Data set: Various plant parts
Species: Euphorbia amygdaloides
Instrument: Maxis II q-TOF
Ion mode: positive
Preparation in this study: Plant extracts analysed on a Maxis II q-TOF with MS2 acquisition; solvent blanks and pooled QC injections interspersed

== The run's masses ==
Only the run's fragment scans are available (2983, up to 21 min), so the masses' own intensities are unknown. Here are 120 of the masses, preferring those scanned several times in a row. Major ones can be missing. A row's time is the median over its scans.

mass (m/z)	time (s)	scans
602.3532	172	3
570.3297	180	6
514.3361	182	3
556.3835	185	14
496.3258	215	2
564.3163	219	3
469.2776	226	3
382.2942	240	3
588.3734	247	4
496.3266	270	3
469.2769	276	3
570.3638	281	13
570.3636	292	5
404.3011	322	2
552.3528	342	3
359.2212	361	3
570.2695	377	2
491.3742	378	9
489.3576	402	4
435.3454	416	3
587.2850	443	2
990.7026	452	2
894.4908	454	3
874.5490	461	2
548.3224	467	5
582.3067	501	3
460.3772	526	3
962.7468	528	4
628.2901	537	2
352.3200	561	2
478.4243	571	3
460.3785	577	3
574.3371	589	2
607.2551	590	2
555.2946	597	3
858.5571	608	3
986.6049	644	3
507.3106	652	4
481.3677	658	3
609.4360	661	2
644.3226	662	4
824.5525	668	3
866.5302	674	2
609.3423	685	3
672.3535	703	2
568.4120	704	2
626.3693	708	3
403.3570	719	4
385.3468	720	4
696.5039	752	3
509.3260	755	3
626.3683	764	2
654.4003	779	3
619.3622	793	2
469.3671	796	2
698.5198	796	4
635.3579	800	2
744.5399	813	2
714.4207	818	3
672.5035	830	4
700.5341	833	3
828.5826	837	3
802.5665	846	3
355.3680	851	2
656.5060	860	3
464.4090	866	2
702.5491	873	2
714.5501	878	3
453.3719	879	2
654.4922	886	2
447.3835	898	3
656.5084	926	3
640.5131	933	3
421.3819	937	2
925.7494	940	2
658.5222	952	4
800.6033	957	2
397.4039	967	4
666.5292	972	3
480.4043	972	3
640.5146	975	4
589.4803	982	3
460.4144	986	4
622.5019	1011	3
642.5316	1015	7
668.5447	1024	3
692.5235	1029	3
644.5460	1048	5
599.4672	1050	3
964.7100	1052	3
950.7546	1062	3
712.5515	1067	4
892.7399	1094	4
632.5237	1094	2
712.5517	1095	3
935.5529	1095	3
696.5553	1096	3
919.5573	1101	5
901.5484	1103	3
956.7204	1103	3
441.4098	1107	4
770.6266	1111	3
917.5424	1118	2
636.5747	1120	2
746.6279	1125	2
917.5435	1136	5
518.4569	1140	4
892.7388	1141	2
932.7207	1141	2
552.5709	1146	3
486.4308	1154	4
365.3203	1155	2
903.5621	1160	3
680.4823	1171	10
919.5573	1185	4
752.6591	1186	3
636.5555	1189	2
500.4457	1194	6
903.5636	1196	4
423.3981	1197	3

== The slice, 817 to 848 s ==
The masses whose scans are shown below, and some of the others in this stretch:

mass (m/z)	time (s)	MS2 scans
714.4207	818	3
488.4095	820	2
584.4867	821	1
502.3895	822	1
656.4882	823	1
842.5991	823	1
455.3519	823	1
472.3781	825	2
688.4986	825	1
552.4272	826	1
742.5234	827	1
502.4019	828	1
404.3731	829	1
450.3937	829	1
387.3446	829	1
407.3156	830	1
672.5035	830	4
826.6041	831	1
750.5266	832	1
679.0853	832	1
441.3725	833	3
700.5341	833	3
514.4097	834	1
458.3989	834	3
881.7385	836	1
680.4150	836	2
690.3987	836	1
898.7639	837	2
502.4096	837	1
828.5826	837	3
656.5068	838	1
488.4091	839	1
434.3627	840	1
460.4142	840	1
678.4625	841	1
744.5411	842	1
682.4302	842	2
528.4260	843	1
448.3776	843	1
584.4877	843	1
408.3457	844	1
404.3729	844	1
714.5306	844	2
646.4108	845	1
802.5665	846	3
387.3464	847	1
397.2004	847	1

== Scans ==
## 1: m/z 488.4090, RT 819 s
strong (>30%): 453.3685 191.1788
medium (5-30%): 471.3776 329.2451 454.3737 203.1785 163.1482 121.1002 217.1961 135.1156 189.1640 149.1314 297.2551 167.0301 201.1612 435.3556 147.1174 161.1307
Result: Ion formula probably C31H54NO3+. This ion alone may not settle the call.
Peaks:
- 453.3685 = C31H49O2+ (loss of H2O + NH3)
- 329.2451 = C22H33O2+ (loss of C9H21NO)
- 297.2551 = C22H33+ (loss of C9H21NO3)
- 203.1785 = C15H23+
- 191.1788 = C14H23+
- 163.1482 = C12H19+
- 149.1314 = C11H17+
- 135.1156 = C10H15+

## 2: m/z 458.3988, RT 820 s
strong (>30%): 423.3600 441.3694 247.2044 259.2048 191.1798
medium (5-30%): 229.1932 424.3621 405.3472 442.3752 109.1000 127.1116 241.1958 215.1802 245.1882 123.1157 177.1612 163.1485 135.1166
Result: C30H52NO2+; most likely C30H48O2 as [M+NH4]+. No structure assigned.
Peaks:
- 441.3694 = C30H49O2+ (loss of NH3)
- 423.3600 = C30H47O+ (loss of H2O + NH3)
- 259.2048 = C18H27O+ (loss of C12H25NO)
- 247.2044 = C17H27O+
- 245.1882 = C17H25O+
- 229.1932 = C17H25+
- 135.1166 = C10H15+
- 127.1116 = C8H15O+
- 123.1157 = C9H15+
- 109.1000 = C8H13+

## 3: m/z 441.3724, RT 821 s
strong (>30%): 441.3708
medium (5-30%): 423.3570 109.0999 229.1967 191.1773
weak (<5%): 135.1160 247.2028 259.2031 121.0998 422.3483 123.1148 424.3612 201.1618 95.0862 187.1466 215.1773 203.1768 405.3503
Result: Composition C30H49O2+; not identified further. A better scan would help confirm this.

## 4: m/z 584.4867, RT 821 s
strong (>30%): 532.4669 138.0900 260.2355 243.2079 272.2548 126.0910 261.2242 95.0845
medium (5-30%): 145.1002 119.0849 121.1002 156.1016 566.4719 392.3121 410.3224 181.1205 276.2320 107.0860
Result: C34H66NO6+; most likely C34H65NO6 as [M+H]+. No structure assigned.
Peaks:
- 410.3224 = C24H44NO4+ (loss of C10H22O2)
- 260.2355 = C18H30N+
- 181.1205 = C11H17O2+
- 156.1016 = C8H14NO2+
- 145.1002 = C11H13+
- 138.0900 = C8H12NO+
- 126.0910 = C7H12NO+
- 119.0849 = C9H11+
- 95.0845 = C7H11+

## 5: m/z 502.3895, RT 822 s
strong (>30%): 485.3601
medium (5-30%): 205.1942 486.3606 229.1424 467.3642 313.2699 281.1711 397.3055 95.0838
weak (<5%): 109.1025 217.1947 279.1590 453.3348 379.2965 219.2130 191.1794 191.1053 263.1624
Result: Ion formula probably C31H52NO4+.
Peaks:
- 485.3601 = C31H49O4+ (loss of NH3)
- 453.3348 = C30H45O3+
- 229.1424 = C12H21O4+
- 217.1947 = C16H25+
- 205.1942 = C15H25+

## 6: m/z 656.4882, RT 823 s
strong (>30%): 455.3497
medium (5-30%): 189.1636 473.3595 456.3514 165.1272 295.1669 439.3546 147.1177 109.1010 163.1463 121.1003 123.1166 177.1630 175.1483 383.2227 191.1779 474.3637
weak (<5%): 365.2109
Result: C40H66NO6+; most likely C40H62O6 as [M+NH4]+. No structure assigned. Class: Prenol lipids.
Peaks:
- 473.3595 = C30H49O4+ (loss of C10H17NO2)
- 455.3497 = C30H47O3+
- 439.3546 = C30H47O2+
- 295.1669 = C20H23O2+
- 191.1779 = C14H23+
- 189.1636 = C14H21+
- 177.1630 = C13H21+
- 165.1272 = C11H17O+
- 163.1463 = C12H19+
- 123.1166 = C9H15+
- 109.1010 = C8H13+

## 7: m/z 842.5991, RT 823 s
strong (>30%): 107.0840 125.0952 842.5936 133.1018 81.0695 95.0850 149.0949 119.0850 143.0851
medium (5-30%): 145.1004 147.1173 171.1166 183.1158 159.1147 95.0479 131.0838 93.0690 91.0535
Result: Low-mass fragments fit 171.1166 C13H15+, 145.1004 C11H13+, 143.0851 C11H11+, 119.0850 C9H11+, 95.0850 C7H11+, 93.0690 C7H9+, 91.0535 C7H7+, 81.0695 C6H9+. Often a marker: 91.0535 (benzyl or tropylium); isomers are possible. No confident formula. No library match.

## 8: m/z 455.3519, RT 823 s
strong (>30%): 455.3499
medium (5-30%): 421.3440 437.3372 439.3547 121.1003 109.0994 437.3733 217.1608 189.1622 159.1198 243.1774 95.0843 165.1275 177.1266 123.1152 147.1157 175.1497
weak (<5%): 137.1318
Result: C30H47O3+; most likely C30H46O3 as [M+H]+. No structure assigned.

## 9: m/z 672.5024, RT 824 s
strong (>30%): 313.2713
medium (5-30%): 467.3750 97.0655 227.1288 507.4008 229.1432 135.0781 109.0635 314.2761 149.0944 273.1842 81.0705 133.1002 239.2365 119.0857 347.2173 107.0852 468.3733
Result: C37H70NO9+; most likely C37H66O9 as [M+NH4]+. No structure assigned. A better scan would help confirm this.
Peaks:
- 507.4008 = C31H55O5+ (loss of C6H15NO4)
- 313.2713 = C19H37O3+
- 273.1842 = C18H25O2+
- 239.2365 = C16H31O+
- 229.1432 = C12H21O4+
- 227.1288 = C15H17NO+•
- 149.0944 = C10H13O+
- 119.0857 = C9H11+
- 109.0635 = C7H9O+
- 107.0852 = C8H11+

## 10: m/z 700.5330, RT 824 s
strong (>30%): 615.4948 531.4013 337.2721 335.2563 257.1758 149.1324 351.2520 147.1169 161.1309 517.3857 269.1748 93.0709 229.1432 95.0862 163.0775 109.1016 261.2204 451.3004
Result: Low-mass fragments fit 149.1324 C11H17+. No confident formula. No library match.

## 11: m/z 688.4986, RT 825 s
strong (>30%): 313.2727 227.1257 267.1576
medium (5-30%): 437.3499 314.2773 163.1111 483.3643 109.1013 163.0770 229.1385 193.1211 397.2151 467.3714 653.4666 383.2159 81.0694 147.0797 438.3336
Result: C37H70NO10+; most likely C37H66O10 as [M+NH4]+. No structure assigned. A better scan would help confirm this.
Peaks:
- 483.3643 = C28H51O6+
- 467.3714 = C28H51O5+
- 438.3336 = C26H46O5+•
- 313.2727 = C19H37O3+
- 267.1576 = C15H23O4+
- 227.1257 = C12H19O4+
- 193.1211 = C12H17O2+
- 163.1111 = C11H15O+
- 147.0797 = C10H11O+
- 109.1013 = C8H13+
- 81.0694 = C6H9+

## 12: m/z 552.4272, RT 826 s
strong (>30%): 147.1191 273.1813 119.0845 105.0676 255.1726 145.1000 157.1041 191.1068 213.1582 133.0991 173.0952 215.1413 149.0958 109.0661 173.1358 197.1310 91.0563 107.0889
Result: Low-mass fragments fit 149.0958 C10H13O+, 145.1000 C11H13+, 119.0845 C9H11+. No confident formula. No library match.

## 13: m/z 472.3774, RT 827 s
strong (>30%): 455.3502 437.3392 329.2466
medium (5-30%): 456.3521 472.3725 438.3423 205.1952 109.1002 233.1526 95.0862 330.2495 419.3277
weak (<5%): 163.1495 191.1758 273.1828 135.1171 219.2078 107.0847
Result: C30H50NO3+; most likely C30H46O3 as [M+NH4]+. No structure assigned.
Peaks:
- 472.3725 = C30H50NO3+ (precursor)
- 455.3502 = C30H47O3+ (loss of NH3)
- 437.3392 = C30H45O2+ (loss of H2O + NH3)
- 419.3277 = C30H43O+ (loss of 2 H2O + NH3)
- 329.2466 = C22H33O2+ (loss of C8H17NO)
- 273.1828 = C18H25O2+ (loss of C12H25NO)
- 233.1526 = C15H21O2+
- 109.1002 = C8H13+

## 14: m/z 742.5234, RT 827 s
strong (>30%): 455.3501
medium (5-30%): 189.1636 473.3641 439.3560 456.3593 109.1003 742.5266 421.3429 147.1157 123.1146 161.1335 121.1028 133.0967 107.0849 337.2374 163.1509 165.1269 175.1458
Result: Ion formula probably C44H72NO8+.
Peaks:
- 742.5266 = C44H72NO8+ (precursor)
- 473.3641 = C33H47NO+•
- 456.3593 = C30H48O3+•
- 455.3501 = C30H47O3+
- 439.3560 = C30H47O2+
- 421.3429 = C30H45O+
- 189.1636 = C14H21+
- 165.1269 = C11H17O+
- 147.1157 = C11H15+
- 109.1003 = C8H13+
- 107.0849 = C8H11+

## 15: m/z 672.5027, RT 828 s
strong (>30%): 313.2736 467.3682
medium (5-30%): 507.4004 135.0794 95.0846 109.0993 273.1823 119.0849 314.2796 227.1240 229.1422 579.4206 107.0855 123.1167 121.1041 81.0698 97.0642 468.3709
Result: Ion formula probably C37H70NO9+.
Peaks:
- 579.4206 = C34H59O7+
- 507.4004 = C31H55O5+ (loss of C6H15NO4)
- 313.2736 = C22H35N+•
- 273.1823 = C18H25O2+
- 229.1422 = C12H21O4+
- 135.0794 = C9H11O+
- 123.1167 = C9H15+
- 119.0849 = C9H11+
- 107.0855 = C8H11+
- 97.0642 = C6H9O+
- 95.0846 = C7H11+
- 81.0698 = C6H9+

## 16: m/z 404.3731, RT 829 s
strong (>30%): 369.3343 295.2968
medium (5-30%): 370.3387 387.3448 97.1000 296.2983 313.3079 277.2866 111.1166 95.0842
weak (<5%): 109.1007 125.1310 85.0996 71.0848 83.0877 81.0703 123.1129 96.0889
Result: Tentatively the lipid MG 20:0 (C23H46O4, [M+NH4]+).
Peaks:
- 387.3448 = C23H47O4+ (loss of NH3)
- 369.3343 = C23H45O3+ (loss of H2O + NH3)
- 313.3079 = C20H41O2+ (loss of C3H9NO2)
- 295.2968 = C20H39O+
- 277.2866 = C20H37+
- 125.1310 = C9H17+
- 111.1166 = C8H15+
- 109.1007 = C8H13+
- 97.1000 = C7H13+
- 95.0842 = C7H11+

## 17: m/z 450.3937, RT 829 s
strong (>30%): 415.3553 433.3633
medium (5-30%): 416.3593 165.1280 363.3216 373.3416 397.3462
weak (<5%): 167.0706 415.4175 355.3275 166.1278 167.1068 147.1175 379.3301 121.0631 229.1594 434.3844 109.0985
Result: Mass differences fit H2O + NH3 to 415.3553. Formula candidates: C28H52NO3+, score 0.77. If C28H52NO3+: assigned ions: 433.3633 C28H49O3+, 415.3553 C28H47O2+, 397.3462 C28H45O+. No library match.

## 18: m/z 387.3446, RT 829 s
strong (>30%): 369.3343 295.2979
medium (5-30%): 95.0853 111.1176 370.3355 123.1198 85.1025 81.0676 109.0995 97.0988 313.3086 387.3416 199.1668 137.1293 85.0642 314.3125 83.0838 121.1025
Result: Formula candidates: C23H47O4+, score 0.76. If right, neutral C23H46O4, [M+H]+. If C23H47O4+: fragment formulas: 369.3343 C23H45O3+, 313.3086 C20H41O2+, 295.2979 C20H39O+, 95.0853 C7H11+, 85.0642 C5H9O+. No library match.

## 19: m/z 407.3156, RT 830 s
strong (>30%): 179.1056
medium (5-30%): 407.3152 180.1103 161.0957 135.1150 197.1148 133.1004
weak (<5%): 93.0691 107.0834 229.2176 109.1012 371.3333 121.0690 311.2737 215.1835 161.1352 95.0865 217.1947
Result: Formula candidates: C25H43O4+, score 0.77. If right, neutral C25H42O4, [M+H]+. If C25H43O4+: fragments: 179.1056 C11H15O2+, 161.0957 C11H13O+. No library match.

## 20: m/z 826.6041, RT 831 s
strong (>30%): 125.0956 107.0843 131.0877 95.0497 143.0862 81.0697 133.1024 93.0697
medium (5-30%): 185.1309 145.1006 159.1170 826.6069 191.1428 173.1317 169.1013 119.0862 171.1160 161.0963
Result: Low-mass fragments fit 173.1317 C13H17+, 171.1160 C13H15+, 145.1006 C11H13+, 125.0956 C8H13O+, 107.0843 C8H11+, 93.0697 C7H9+, 81.0697 C6H9+. No confident formula. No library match.

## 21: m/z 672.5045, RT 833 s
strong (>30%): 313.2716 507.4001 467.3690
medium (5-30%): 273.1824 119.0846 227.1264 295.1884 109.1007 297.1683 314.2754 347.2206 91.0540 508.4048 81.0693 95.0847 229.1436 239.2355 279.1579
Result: C37H70NO9+; most likely C37H66O9 as [M+NH4]+. No structure assigned.
Peaks:
- 507.4001 = C31H55O5+ (loss of C6H15NO4)
- 467.3690 = C28H51O5+
- 347.2206 = C21H31O4+
- 313.2716 = C19H37O3+
- 297.1683 = C16H25O5+
- 295.1884 = C17H27O4+
- 279.1579 = C16H23O4+
- 273.1824 = C18H25O2+
- 239.2355 = C16H31O+
- 227.1264 = C12H19O4+
- 119.0846 = C9H11+
- 109.1007 = C8H13+
- 95.0847 = C7H11+
- 91.0540 = C7H7+
- 81.0693 = C6H9+

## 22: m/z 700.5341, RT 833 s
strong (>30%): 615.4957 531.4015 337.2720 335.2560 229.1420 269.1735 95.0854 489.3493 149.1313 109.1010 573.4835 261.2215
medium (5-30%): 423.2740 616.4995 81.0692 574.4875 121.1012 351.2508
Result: Low-mass fragments fit 149.1313 C11H17+, 109.1010 C8H13+, 95.0854 C7H11+, 81.0692 C6H9+. No confident formula. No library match.

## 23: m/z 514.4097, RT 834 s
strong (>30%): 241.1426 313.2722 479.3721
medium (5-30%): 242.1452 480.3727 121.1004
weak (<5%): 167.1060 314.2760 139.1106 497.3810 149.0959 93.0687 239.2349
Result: Composition C29H56NO6+; not identified further.
Peaks:
- 479.3721 = C29H51O5+ (loss of H2O + NH3)
- 313.2722 = C19H37O3+
- 241.1426 = C13H21O4+
- 167.1060 = C10H15O2+
- 139.1106 = C9H15O+

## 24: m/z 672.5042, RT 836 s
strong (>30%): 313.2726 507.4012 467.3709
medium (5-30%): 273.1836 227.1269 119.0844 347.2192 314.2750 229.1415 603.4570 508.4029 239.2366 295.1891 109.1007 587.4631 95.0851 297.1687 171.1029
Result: C37H70NO9+; most likely C37H66O9 as [M+NH4]+. No structure assigned.
Peaks:
- 507.4012 = C31H55O5+ (loss of C6H15NO4)
- 467.3709 = C28H51O5+
- 347.2192 = C21H31O4+
- 313.2726 = C19H37O3+
- 297.1687 = C16H25O5+
- 295.1891 = C17H27O4+
- 273.1836 = C18H25O2+
- 239.2366 = C16H31O+
- 229.1415 = C12H21O4+
- 227.1269 = C12H19O4+
- 119.0844 = C9H11+
- 109.1007 = C8H13+
- 95.0851 = C7H11+

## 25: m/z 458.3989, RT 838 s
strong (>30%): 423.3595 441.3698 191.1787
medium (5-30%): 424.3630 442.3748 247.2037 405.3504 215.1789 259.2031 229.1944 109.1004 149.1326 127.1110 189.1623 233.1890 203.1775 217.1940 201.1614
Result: C30H52NO2+; most likely C30H48O2 as [M+NH4]+. No structure assigned.
Peaks:
- 441.3698 = C30H49O2+ (loss of NH3)
- 423.3595 = C30H47O+ (loss of H2O + NH3)
- 405.3504 = C30H45+ (loss of 2 H2O + NH3)
- 259.2031 = C18H27O+ (loss of C12H25NO)
- 247.2037 = C17H27O+
- 233.1890 = C16H25O+
- 229.1944 = C17H25+
- 217.1940 = C16H25+
- 215.1789 = C16H23+
- 203.1775 = C15H23+
- 191.1787 = C14H23+
- 189.1623 = C14H21+
- 149.1326 = C11H17+
- 127.1110 = C8H15O+
- 109.1004 = C8H13+

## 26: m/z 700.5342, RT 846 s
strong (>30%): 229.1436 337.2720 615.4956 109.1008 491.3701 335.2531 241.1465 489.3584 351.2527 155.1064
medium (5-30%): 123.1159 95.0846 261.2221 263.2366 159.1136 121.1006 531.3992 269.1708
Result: Low-mass fragments fit 155.1064 C9H15O2+, 123.1159 C9H15+, 109.1008 C8H13+, 95.0846 C7H11+. No confident formula. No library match.

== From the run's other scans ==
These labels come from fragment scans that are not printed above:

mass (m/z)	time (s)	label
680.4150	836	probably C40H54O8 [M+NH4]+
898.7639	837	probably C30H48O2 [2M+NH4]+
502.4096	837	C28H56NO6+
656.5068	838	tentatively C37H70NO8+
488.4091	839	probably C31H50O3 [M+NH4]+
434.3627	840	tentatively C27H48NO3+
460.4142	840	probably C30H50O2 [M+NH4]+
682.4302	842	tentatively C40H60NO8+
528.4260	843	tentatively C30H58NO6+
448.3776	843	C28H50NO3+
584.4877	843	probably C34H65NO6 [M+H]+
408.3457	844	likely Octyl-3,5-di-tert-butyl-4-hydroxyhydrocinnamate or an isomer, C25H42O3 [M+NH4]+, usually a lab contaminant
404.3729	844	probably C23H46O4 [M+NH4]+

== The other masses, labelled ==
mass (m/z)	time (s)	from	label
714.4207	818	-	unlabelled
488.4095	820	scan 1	tentatively C31H54NO3+
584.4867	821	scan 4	probably C34H65NO6 [M+H]+
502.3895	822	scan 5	tentatively C31H52NO4+
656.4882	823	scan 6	probably C40H62O6 [M+NH4]+
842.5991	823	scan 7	unlabelled
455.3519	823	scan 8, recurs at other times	probably C30H46O3 [M+H]+ (perhaps background, or a peak's tail)
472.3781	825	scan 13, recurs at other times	probably C30H46O3 [M+NH4]+ (perhaps background, or a peak's tail)
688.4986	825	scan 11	probably C37H66O10 [M+NH4]+
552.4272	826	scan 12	unlabelled
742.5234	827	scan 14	tentatively C44H72NO8+
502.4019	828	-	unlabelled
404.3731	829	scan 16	tentatively MG 20:0, C23H46O4 [M+NH4]+
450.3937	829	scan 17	unlabelled
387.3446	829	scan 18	unlabelled
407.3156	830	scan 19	unlabelled
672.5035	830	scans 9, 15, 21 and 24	probably C37H66O9 [M+NH4]+
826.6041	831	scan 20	unlabelled
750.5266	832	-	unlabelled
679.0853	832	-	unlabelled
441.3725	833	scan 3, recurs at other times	probably C30H49O2+ (perhaps background, or a peak's tail)
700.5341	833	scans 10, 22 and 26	unlabelled
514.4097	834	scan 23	C29H56NO6+
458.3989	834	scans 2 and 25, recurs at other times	probably C30H48O2 [M+NH4]+ (perhaps background, or a peak's tail)
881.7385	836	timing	probably [2M+H]+ of the molecule that gives 898.7639 (C30H48O2)
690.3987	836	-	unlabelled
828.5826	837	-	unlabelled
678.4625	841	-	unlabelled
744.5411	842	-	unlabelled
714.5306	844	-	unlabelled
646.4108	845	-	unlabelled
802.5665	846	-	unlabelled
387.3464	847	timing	probably [M+H]+ of the molecule that gives 404.3729 (C23H46O4)
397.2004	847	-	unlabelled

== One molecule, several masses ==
- At 837 s, 2 masses probably come from one molecule, C30H48O2: 898.7639 [2M+NH4]+ and 881.7385 [2M+H]+.
- At 844 s, 2 masses probably come from one molecule, C23H46O4: 404.3729 [M+NH4]+ and 387.3464 [M+H]+.